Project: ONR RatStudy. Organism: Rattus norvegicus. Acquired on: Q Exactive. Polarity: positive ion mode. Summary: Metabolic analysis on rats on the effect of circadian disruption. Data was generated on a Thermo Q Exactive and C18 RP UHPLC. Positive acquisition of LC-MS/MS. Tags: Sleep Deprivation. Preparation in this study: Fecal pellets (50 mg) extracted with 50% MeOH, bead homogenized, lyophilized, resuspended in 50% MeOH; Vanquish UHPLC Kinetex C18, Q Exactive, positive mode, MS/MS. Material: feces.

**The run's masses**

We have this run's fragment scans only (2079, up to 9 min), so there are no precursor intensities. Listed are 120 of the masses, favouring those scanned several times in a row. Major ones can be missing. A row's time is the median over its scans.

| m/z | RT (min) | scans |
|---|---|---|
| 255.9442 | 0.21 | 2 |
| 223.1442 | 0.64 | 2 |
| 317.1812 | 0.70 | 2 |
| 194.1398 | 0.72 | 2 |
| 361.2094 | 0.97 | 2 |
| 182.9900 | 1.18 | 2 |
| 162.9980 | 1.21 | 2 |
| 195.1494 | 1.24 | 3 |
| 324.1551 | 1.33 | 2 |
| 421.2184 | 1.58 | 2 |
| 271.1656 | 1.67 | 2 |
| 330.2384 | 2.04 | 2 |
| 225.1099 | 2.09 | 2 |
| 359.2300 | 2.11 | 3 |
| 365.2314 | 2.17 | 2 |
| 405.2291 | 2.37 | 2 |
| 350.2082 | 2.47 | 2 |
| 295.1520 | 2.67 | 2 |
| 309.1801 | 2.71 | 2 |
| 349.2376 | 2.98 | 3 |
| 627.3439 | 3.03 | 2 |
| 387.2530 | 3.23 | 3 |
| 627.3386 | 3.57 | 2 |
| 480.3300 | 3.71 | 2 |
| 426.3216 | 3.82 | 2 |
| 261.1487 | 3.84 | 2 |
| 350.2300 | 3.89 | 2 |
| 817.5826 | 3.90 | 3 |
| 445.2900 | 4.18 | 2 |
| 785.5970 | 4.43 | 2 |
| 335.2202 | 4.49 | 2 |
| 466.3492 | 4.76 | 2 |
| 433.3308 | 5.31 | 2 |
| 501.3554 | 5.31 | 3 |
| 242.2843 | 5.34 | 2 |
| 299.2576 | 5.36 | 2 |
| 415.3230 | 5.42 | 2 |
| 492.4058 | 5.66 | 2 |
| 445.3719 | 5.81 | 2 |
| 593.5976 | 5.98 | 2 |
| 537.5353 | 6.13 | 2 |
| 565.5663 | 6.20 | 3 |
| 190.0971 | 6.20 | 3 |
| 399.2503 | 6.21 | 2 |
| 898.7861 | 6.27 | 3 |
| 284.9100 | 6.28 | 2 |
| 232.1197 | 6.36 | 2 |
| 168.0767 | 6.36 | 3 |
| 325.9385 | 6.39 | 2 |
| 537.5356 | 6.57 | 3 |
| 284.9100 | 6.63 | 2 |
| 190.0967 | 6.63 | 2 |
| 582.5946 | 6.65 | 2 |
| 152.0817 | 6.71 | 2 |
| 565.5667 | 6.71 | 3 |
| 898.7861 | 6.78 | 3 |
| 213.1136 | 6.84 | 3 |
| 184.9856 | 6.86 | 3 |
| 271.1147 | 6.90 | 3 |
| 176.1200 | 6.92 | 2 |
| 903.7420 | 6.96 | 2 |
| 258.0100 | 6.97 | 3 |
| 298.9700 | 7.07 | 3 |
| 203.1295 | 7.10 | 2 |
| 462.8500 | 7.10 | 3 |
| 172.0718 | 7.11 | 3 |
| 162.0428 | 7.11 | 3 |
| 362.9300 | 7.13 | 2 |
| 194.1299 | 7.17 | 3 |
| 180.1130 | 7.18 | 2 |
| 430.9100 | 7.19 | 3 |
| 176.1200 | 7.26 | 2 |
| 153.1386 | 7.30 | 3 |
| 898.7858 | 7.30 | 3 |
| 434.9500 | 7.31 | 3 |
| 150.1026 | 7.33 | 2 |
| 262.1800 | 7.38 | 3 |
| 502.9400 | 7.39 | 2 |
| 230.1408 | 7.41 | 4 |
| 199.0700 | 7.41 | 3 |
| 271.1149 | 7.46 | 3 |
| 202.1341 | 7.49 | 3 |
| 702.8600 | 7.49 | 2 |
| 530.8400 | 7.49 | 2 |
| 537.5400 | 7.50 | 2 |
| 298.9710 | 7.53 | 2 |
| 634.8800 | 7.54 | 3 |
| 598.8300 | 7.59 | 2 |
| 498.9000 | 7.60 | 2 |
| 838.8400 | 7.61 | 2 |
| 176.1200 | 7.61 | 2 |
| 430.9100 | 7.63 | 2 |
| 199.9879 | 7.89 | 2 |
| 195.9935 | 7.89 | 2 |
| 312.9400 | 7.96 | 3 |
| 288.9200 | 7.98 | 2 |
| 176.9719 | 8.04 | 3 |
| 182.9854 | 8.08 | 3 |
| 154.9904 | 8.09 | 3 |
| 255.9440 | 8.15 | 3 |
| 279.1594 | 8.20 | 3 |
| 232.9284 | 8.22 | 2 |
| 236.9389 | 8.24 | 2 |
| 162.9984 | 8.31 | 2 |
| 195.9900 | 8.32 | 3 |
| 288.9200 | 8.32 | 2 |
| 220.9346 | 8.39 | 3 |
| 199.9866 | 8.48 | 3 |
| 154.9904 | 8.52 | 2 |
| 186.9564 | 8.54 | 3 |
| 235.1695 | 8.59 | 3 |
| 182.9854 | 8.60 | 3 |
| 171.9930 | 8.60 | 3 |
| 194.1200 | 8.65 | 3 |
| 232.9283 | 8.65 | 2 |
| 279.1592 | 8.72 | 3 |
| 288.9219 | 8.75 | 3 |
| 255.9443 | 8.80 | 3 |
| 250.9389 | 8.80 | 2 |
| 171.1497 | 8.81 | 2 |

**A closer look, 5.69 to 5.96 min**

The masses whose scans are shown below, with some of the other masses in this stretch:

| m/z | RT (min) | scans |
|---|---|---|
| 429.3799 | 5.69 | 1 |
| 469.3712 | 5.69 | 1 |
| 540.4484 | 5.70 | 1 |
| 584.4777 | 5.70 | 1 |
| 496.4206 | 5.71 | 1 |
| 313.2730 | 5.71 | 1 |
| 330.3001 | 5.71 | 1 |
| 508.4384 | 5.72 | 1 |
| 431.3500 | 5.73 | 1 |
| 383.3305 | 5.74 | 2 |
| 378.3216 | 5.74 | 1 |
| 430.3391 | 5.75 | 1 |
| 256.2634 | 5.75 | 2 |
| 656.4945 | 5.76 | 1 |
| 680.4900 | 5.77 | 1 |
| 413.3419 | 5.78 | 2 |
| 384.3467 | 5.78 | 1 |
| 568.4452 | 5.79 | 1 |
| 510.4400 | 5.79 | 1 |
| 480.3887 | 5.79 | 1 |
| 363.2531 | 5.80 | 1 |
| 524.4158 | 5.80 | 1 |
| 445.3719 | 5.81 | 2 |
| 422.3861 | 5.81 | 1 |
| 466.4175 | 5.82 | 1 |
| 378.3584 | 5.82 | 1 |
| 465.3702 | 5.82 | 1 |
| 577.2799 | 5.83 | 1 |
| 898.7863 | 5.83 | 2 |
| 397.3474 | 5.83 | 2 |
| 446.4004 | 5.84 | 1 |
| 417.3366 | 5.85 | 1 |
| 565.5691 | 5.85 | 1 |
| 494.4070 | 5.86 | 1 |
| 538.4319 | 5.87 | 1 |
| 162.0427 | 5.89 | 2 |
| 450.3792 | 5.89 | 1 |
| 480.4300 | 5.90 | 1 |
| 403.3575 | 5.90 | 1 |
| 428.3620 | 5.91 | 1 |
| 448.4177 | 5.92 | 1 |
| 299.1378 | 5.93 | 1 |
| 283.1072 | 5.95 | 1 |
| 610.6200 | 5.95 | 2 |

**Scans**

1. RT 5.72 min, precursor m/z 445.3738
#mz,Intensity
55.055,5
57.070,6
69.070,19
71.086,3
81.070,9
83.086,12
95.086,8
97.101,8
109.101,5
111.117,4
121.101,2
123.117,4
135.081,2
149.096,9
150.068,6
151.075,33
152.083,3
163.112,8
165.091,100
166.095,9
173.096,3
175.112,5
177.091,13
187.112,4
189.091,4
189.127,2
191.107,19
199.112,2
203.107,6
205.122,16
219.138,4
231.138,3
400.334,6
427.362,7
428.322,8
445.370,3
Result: Fragments with one fitting formula: 109.101 C8H13+, 97.101 C7H13+, 95.086 C7H11+, 83.086 C6H11+, 81.070 C6H9+, 69.070 C5H9+, 57.070 C4H9+. Formula: undetermined. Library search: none.

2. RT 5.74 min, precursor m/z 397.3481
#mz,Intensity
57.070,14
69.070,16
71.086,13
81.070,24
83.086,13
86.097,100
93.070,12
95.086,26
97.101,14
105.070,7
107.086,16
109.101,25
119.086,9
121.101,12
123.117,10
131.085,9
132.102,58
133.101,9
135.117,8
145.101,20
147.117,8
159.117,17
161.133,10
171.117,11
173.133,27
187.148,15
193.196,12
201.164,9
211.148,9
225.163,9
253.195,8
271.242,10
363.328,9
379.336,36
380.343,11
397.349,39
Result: Precursor loses H2O to 379.336. Fragments with one fitting formula: 173.133 C13H17+, 171.117 C13H15+, 161.133 C12H17+, 159.117 C12H15+, 147.117 C11H15+, 145.101 C11H13+, 135.117 C10H15+, 133.101 C10H13+, 131.085 C10H11+, 123.117 C9H15+, 121.101 C9H13+, 119.086 C9H11+, 109.101 C8H13+, 107.086 C8H11+, 105.070 C8H9+, 97.101 C7H13+, 95.086 C7H11+, 93.070 C7H9+, 86.097 C5H12N+, 83.086 C6H11+, 81.070 C6H9+, 71.086 C5H11+, 69.070 C5H9+, 57.070 C4H9+. Formula: undetermined. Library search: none.

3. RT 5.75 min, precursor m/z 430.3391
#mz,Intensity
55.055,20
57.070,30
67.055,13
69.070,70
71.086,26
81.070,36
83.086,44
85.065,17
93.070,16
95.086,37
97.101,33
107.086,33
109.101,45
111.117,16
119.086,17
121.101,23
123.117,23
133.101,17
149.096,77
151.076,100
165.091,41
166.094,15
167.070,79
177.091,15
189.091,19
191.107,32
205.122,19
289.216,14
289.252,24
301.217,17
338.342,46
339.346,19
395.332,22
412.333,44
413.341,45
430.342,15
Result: Fragments with one fitting formula: 133.101 C10H13+, 123.117 C9H15+, 121.101 C9H13+, 119.086 C9H11+, 111.117 C8H15+, 109.101 C8H13+, 107.086 C8H11+, 97.101 C7H13+, 95.086 C7H11+, 93.070 C7H9+, 83.086 C6H11+, 81.070 C6H9+, 71.086 C5H11+, 69.070 C5H9+, 67.055 C5H7+, 57.070 C4H9+, 55.055 C4H7+. Formula: undetermined. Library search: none.

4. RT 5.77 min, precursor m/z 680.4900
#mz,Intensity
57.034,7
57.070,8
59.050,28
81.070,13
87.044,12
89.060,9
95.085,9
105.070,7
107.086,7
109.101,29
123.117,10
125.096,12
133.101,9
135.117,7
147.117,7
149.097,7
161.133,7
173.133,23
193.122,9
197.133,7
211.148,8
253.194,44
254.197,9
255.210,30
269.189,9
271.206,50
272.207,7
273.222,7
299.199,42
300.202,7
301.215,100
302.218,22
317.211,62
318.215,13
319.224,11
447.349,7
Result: Ion formula probably C42H66NO6+. (p = 0.59).
Annotated peaks: 57.034 C3H5O+; 57.070 C4H9+; 59.050 C3H7O+; 81.070 C6H9+; 87.044 C4H7O2+; 95.085 C7H11+; 105.070 C8H9+; 107.086 C8H11+; 109.101 C8H13+; 123.117 C9H15+; 125.096 C8H13O+; 133.101 C10H13+; 135.117 C10H15+; 147.117 C11H15+; 149.097 C10H13O+; 161.133 C12H17+; 173.133 C13H17+; 193.122 C12H17O2+; 197.133 C15H17+; 211.148 C16H19+; 253.194 C19H25+; 255.210 C19H27+; 269.189 C19H25O+; 271.206 C19H27O+; 273.222 C19H29O+; 301.215 C20H29O2+; 317.211 C20H29O3+; 447.349 C28H47O4+

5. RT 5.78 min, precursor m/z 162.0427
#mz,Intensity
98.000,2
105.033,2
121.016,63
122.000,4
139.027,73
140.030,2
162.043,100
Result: Probably not a sample metabolite as such: calcium adduct ion, CaC2H10N4O2+. (p = 0.67)

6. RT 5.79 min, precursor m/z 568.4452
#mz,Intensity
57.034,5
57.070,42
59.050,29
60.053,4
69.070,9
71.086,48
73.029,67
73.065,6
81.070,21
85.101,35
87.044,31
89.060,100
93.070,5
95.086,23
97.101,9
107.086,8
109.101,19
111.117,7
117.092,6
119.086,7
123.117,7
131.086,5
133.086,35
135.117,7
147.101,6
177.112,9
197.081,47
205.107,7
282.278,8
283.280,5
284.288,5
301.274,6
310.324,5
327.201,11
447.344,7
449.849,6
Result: Ion C29H62NO9+, likely [M+NH4]+ of C29H58O9; structure open. (p = 0.89).
Annotated peaks: 57.034 C3H5O+; 57.070 C4H9+; 59.050 C3H7O+; 69.070 C5H9+; 71.086 C5H11+; 73.029 C3H5O2+; 73.065 C4H9O+; 81.070 C6H9+; 85.101 C6H13+; 87.044 C4H7O2+; 89.060 C4H9O2+; 93.070 C7H9+; 95.086 C7H11+; 97.101 C7H13+; 107.086 C8H11+; 109.101 C8H13+; 111.117 C8H15+; 117.092 C6H13O2+; 119.086 C9H11+; 123.117 C9H15+; 131.086 C10H11+; 133.086 C6H13O3+; 135.117 C10H15+; 147.101 C7H15O3+; 177.112 C8H17O4+; 197.081 C10H13O4+; 205.107 C9H17O5+; 282.278 C18H36NO+; 301.274 C18H37O3+; 327.201 C14H31O8+

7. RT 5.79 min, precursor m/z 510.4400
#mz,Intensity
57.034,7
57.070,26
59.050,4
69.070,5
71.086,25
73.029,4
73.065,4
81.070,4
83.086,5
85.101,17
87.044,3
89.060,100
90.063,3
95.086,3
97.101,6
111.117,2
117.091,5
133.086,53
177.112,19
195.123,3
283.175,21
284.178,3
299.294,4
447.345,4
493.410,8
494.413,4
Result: [M+NH4]+ of C27H56O7; a weak lead is CCCCCCCCCCCCCCCOCCOCCOCCOCCOCCOCCO or something close to it. (p = 0.63).
Annotated peaks: 57.034 C3H5O+; 57.070 C4H9+; 69.070 C5H9+; 71.086 C5H11+; 73.029 C3H5O2+; 73.065 C4H9O+; 81.070 C6H9+; 83.086 C6H11+; 85.101 C6H13+; 97.101 C7H13+; 117.091 C6H13O2+; 283.175 C12H27O7+; 493.410 C27H57O7+ loss of NH3

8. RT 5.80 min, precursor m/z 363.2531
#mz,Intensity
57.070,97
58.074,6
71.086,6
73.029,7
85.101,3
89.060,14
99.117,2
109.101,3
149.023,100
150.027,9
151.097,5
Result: [M+H]+ of C22H34O4; a weak lead is Diheptyl phthalate, CCCCCCCOC(=O)c1ccccc1C(=O)OCCCCCCC or something close to it. (p = 0.64). Likely class: Benzene and substituted derivatives.
Annotated peaks: 57.070 C4H9+; 71.086 C5H11+; 73.029 C3H5O2+; 149.023 C8H5O3+; 151.097 C6H15O4+

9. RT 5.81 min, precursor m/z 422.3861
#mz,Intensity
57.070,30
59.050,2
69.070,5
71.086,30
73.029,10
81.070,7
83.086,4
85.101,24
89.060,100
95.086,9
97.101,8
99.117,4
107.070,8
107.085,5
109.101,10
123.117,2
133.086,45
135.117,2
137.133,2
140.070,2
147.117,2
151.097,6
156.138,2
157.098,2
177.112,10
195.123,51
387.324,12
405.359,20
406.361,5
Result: Ion C23H52NO5+, likely [M+NH4]+ of C23H48O5; structure open. This scan alone may not settle the call. (p = 0.72).
Ranked candidates for C23H48O5 [M+NH4]+: 2-[2-[2-(2-pentadecoxyethoxy)ethoxy]ethoxy]ethanol, CCCCCCCCCCCCCCCOCCOCCOCCOCCO (0.34); other (0.66)
Annotated peaks: 57.070 C4H9+; 69.070 C5H9+; 71.086 C5H11+; 73.029 C3H5O2+; 81.070 C6H9+; 83.086 C6H11+; 85.101 C6H13+; 95.086 C7H11+; 97.101 C7H13+; 99.117 C7H15+; 107.070 C4H11O3+; 107.085 C8H11+; 109.101 C8H13+; 151.097 C6H15O4+; 195.123 C8H19O5+; 405.359 C23H49O5+ loss of NH3

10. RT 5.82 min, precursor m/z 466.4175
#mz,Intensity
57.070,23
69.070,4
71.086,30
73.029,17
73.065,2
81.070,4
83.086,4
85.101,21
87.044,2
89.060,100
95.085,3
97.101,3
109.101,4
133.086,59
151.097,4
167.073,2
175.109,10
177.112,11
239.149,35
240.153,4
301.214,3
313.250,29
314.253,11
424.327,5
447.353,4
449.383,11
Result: Fragments with one fitting formula: 89.060 C4H9O2+, 85.101 C6H13+, 73.029 C3H5O2+, 71.086 C5H11+, 57.070 C4H9+. Formula: undetermined. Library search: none.

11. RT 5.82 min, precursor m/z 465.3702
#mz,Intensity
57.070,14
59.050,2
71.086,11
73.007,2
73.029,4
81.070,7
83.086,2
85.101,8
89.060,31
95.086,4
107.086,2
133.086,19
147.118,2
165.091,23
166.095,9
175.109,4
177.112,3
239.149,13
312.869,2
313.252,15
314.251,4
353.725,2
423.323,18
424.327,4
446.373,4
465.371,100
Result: Ion formula probably C30H50NaO2+. Another ion of the same compound would help confirm this. (p = 0.71).
Annotated peaks: 57.070 C4H9+; 59.050 C3H7O+; 71.086 C5H11+; 73.029 C3H5O2+; 81.070 C6H9+; 83.086 C6H11+; 85.101 C6H13+; 95.086 C7H11+; 107.086 C8H11+; 165.091 C10H13O2+; 175.109 C10H16NaO+; 423.323 C27H44NaO2+ loss of C3H6; 465.371 C30H50NaO2+ precursor

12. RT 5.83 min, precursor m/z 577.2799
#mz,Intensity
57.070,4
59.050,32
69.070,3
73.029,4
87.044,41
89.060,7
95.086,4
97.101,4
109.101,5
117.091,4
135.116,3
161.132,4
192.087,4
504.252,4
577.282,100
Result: Ion formula probably C35H37N4O4+. (p = 0.65).
Ranked candidates for C35H36N4O4 [M+H]+: C=CC1=C(C)C2=NC1=CC1=NC(=CC3=NC(=CC4=NC(=C2)C(C)=C4C)C(C)=C3CCC(=O)OC)C(CCC(=O)OC)=C1C (in silico) (0.13); other (0.87)
Annotated peaks: 57.070 C4H9+; 59.050 C3H7O+; 69.070 C5H9+; 73.029 C3H5O2+; 87.044 C4H7O2+; 95.086 C7H11+; 97.101 C7H13+; 109.101 C8H13+; 117.091 C6H13O2+; 135.116 C10H15+; 161.132 C12H17+; 504.252 C34H34NO3+ loss of CH3N3O; 577.282 C35H37N4O4+ precursor

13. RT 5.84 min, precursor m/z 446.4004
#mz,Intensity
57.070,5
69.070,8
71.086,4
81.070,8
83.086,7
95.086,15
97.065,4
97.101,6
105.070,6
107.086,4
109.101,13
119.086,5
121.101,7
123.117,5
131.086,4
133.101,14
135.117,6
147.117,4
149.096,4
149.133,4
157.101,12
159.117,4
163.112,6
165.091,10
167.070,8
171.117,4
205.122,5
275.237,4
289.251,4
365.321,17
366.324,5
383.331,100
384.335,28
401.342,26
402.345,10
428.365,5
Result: Precursor loses C2H7N to 401.342. Fragments with one fitting formula: 157.101 C12H13+, 135.117 C10H15+, 133.101 C10H13+, 121.101 C9H13+, 109.101 C8H13+, 105.070 C8H9+, 97.101 C7H13+, 95.086 C7H11+, 83.086 C6H11+, 81.070 C6H9+, 69.070 C5H9+, 57.070 C4H9+. Ranked ion formulas (unconfirmed): C29H52NO2+, score 0.34. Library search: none.

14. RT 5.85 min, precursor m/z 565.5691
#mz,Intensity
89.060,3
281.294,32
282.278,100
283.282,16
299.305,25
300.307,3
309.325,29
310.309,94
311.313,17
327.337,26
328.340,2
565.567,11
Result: Likely N-[2-(hexadecanoylamino)ethyl]octadecanamide, CCCCCCCCCCCCCCCCCC(=O)NCCNC(=O)CCCCCCCCCCCCCCC or a close isomer (C36H72N2O2, [M+H]+). (p = 0.73). Likely class: Fatty Acyls.
Annotated peaks: 281.294 C18H37N2+; 282.278 C18H36NO+; 299.305 C18H39N2O+; 309.325 C20H41N2+; 310.309 C20H40NO+; 327.337 C20H43N2O+; 565.567 C36H73N2O2+ precursor

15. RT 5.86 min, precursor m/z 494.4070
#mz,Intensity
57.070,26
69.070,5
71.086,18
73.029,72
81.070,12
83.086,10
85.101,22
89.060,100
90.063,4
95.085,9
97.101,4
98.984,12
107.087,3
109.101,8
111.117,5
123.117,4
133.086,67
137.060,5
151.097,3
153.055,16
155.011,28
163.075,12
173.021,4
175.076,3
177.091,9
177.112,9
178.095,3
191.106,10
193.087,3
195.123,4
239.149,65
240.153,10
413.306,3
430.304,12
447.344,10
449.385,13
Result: Ion C26H56NO7+, likely [M+NH4]+ of C26H52O7; structure open. This scan alone may not settle the call. (p = 0.76).
Ranked candidates for C26H52O7 [M+NH4]+: CCCCCCCCCCCCCCCOCCOCCOCCOCCOCCOC=O (in silico) (0.07); CCCCCCCCCCCCCCCC(=O)OCCOCCOCCOCCOCCO (0.03); other (0.90)
Annotated peaks: 57.070 C4H9+; 69.070 C5H9+; 71.086 C5H11+; 73.029 C3H5O2+; 81.070 C6H9+; 83.086 C6H11+; 85.101 C6H13+; 95.085 C7H11+; 97.101 C7H13+; 109.101 C8H13+; 111.117 C8H15+; 137.060 C8H9O2+; 153.055 C8H9O3+; 163.075 C10H11O2+; 177.091 C11H13O2+; 191.106 C12H15O2+; 195.123 C8H19O5+; 239.149 C10H23O6+; 449.385 C25H53O6+ loss of CH3NO

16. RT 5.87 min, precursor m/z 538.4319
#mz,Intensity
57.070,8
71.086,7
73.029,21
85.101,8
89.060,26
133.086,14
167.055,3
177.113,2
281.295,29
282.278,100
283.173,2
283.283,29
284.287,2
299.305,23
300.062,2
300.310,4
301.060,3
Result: Ion formula probably C28H60NO8+. (p = 0.82).
Annotated peaks: 57.070 C4H9+; 71.086 C5H11+; 73.029 C3H5O2+; 85.101 C6H13+; 282.278 C18H36NO+

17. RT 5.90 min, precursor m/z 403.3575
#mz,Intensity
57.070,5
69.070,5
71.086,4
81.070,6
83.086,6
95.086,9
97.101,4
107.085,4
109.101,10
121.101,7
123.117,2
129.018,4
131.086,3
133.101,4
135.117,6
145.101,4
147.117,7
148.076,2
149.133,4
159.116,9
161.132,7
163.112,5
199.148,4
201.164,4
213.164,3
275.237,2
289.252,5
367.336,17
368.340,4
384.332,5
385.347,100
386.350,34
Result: Ion formula probably C27H47O2+. (p = 0.76).
Ranked candidates for C27H46O2 [M+H]+: 7alpha-Hydroxycholesterol, CC(C)CCCC(C)C1CCC2C3C(O)C=C4CC(O)CCC4(C)C3CCC12C (0.27); CC(C)CCCC(C)C1CCC2(O)C3CC=C4CC(O)CCC4(C)C3CCC12C (0.13); 5Alpha-Cholestan-3Beta-Ol-6-One, CC(C)CCCC(C)C1CCC2C3CC(=O)C4CC(O)CCC4(C)C3CCC12C (0.08); CCCCCCCCC1CCC2C3CC(=O)C4CC(O)CCC4(C)C3CCC12C (0.05); 5a-hydroxy-6-ketocholestane, CC(C)CCCC(C)C1CCC2C3CC(=O)C4(O)CCCCC4(C)C3CCC12C (0.03); other (0.44)
Annotated peaks: 57.070 C4H9+; 69.070 C5H9+; 81.070 C6H9+; 83.086 C6H11+; 95.086 C7H11+; 107.085 C8H11+; 109.101 C8H13+; 121.101 C9H13+; 135.117 C10H15+; 147.117 C11H15+; 159.116 C12H15+; 161.132 C12H17+; 163.112 C11H15O+; 289.252 C20H33O+; 367.336 C27H43+ loss of 2 H2O; 385.347 C27H45O+ loss of H2O

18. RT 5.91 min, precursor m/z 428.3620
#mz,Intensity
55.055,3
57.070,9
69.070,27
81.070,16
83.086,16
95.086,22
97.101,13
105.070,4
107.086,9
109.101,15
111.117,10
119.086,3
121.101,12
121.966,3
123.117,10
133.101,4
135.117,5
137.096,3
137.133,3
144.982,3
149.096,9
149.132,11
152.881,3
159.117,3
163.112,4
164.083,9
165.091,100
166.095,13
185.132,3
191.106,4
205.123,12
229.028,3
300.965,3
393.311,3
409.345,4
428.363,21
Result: Fragments with one fitting formula: 149.132 C11H17+, 123.117 C9H15+, 121.101 C9H13+, 111.117 C8H15+, 109.101 C8H13+, 107.086 C8H11+, 97.101 C7H13+, 95.086 C7H11+, 83.086 C6H11+, 81.070 C6H9+, 69.070 C5H9+, 57.070 C4H9+. Formula: undetermined. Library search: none.

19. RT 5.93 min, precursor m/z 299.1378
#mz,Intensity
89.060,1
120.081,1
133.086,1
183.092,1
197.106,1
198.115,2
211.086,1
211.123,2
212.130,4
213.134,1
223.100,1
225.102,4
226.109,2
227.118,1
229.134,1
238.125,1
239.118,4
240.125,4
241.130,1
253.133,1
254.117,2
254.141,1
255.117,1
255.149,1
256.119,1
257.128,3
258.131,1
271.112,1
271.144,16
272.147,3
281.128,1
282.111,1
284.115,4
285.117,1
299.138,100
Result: The ion is C17H19N2O3+. This scan alone may not settle the call. (p = 0.92).
Annotated peaks: 197.106 C13H13N2+; 198.115 C13H14N2+•; 211.086 C13H11N2O+ loss of C4H8O2; 211.123 C14H15N2+ loss of C3H4O3; 212.130 C14H16N2+•; 225.102 C14H13N2O+ loss of C3H6O2; 226.109 C14H14N2O+•; 227.118 C14H15N2O+ loss of C3H4O2; 239.118 C15H15N2O+ loss of C2H4O2; 240.125 C15H16N2O+•; 254.117 C16H16NO2+ loss of CH3NO; 255.149 C16H19N2O+ loss of CO2; 257.128 C15H17N2O2+ loss of C2H2O; 271.144 C16H19N2O2+ loss of CO; 281.128 C17H17N2O2+ loss of H2O; 284.115 C16H16N2O3+•; 299.138 C17H19N2O3+ precursor

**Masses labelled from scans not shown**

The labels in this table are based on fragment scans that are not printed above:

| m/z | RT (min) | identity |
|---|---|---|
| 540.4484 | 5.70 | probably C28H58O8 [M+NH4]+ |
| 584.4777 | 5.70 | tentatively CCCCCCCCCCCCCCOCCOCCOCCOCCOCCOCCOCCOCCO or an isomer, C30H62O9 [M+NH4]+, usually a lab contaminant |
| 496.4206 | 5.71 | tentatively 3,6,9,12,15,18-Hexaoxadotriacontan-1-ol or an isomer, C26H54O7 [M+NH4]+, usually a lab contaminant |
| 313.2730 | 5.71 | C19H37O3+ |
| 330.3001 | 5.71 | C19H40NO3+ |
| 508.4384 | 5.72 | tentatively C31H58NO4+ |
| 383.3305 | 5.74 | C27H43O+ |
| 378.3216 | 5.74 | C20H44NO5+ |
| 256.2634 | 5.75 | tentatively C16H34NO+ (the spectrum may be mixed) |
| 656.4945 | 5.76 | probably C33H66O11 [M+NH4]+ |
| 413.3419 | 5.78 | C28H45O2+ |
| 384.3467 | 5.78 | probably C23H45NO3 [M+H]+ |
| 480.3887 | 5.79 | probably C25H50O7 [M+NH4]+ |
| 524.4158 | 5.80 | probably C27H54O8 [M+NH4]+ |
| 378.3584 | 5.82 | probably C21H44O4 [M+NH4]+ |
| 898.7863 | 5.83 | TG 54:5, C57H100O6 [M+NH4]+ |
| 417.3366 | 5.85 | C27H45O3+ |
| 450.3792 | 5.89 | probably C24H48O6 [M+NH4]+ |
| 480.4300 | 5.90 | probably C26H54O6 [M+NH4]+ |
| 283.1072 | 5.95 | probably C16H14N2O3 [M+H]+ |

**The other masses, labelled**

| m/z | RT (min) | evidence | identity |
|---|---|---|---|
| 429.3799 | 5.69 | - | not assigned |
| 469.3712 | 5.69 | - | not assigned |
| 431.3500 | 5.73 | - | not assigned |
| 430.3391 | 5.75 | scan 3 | not assigned |
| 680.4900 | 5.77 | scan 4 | tentatively C42H66NO6+ |
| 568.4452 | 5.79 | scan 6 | probably C29H58O9 [M+NH4]+ |
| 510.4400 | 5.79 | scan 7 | tentatively CCCCCCCCCCCCCCCOCCOCCOCCOCCOCCOCCO or an isomer, C27H56O7 [M+NH4]+, usually a lab contaminant |
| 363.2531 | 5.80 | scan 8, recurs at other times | tentatively Diheptyl phthalate or an isomer, C22H34O4 [M+H]+, usually a lab contaminant (perhaps background, or a peak's tail) |
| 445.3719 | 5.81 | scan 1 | not assigned |
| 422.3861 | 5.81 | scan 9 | probably C23H48O5 [M+NH4]+ |
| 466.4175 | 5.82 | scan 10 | not assigned |
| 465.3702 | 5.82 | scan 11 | tentatively C30H50NaO2+ |
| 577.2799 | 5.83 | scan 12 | tentatively C35H37N4O4+ |
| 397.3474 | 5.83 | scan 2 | not assigned |
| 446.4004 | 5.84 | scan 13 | not assigned |
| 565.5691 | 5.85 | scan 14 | likely N-[2-(hexadecanoylamino)ethyl]octadecanamide or an isomer, C36H72N2O2 [M+H]+, usually a lab contaminant |
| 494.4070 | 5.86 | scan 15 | probably C26H52O7 [M+NH4]+ |
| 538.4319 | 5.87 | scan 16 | tentatively C28H60NO8+ |
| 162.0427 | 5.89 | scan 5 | probably a calcium adduct ion |
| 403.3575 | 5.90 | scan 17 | tentatively C27H47O2+ |
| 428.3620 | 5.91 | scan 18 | not assigned |
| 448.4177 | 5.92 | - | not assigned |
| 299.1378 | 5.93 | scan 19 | probably C17H19N2O3+ |
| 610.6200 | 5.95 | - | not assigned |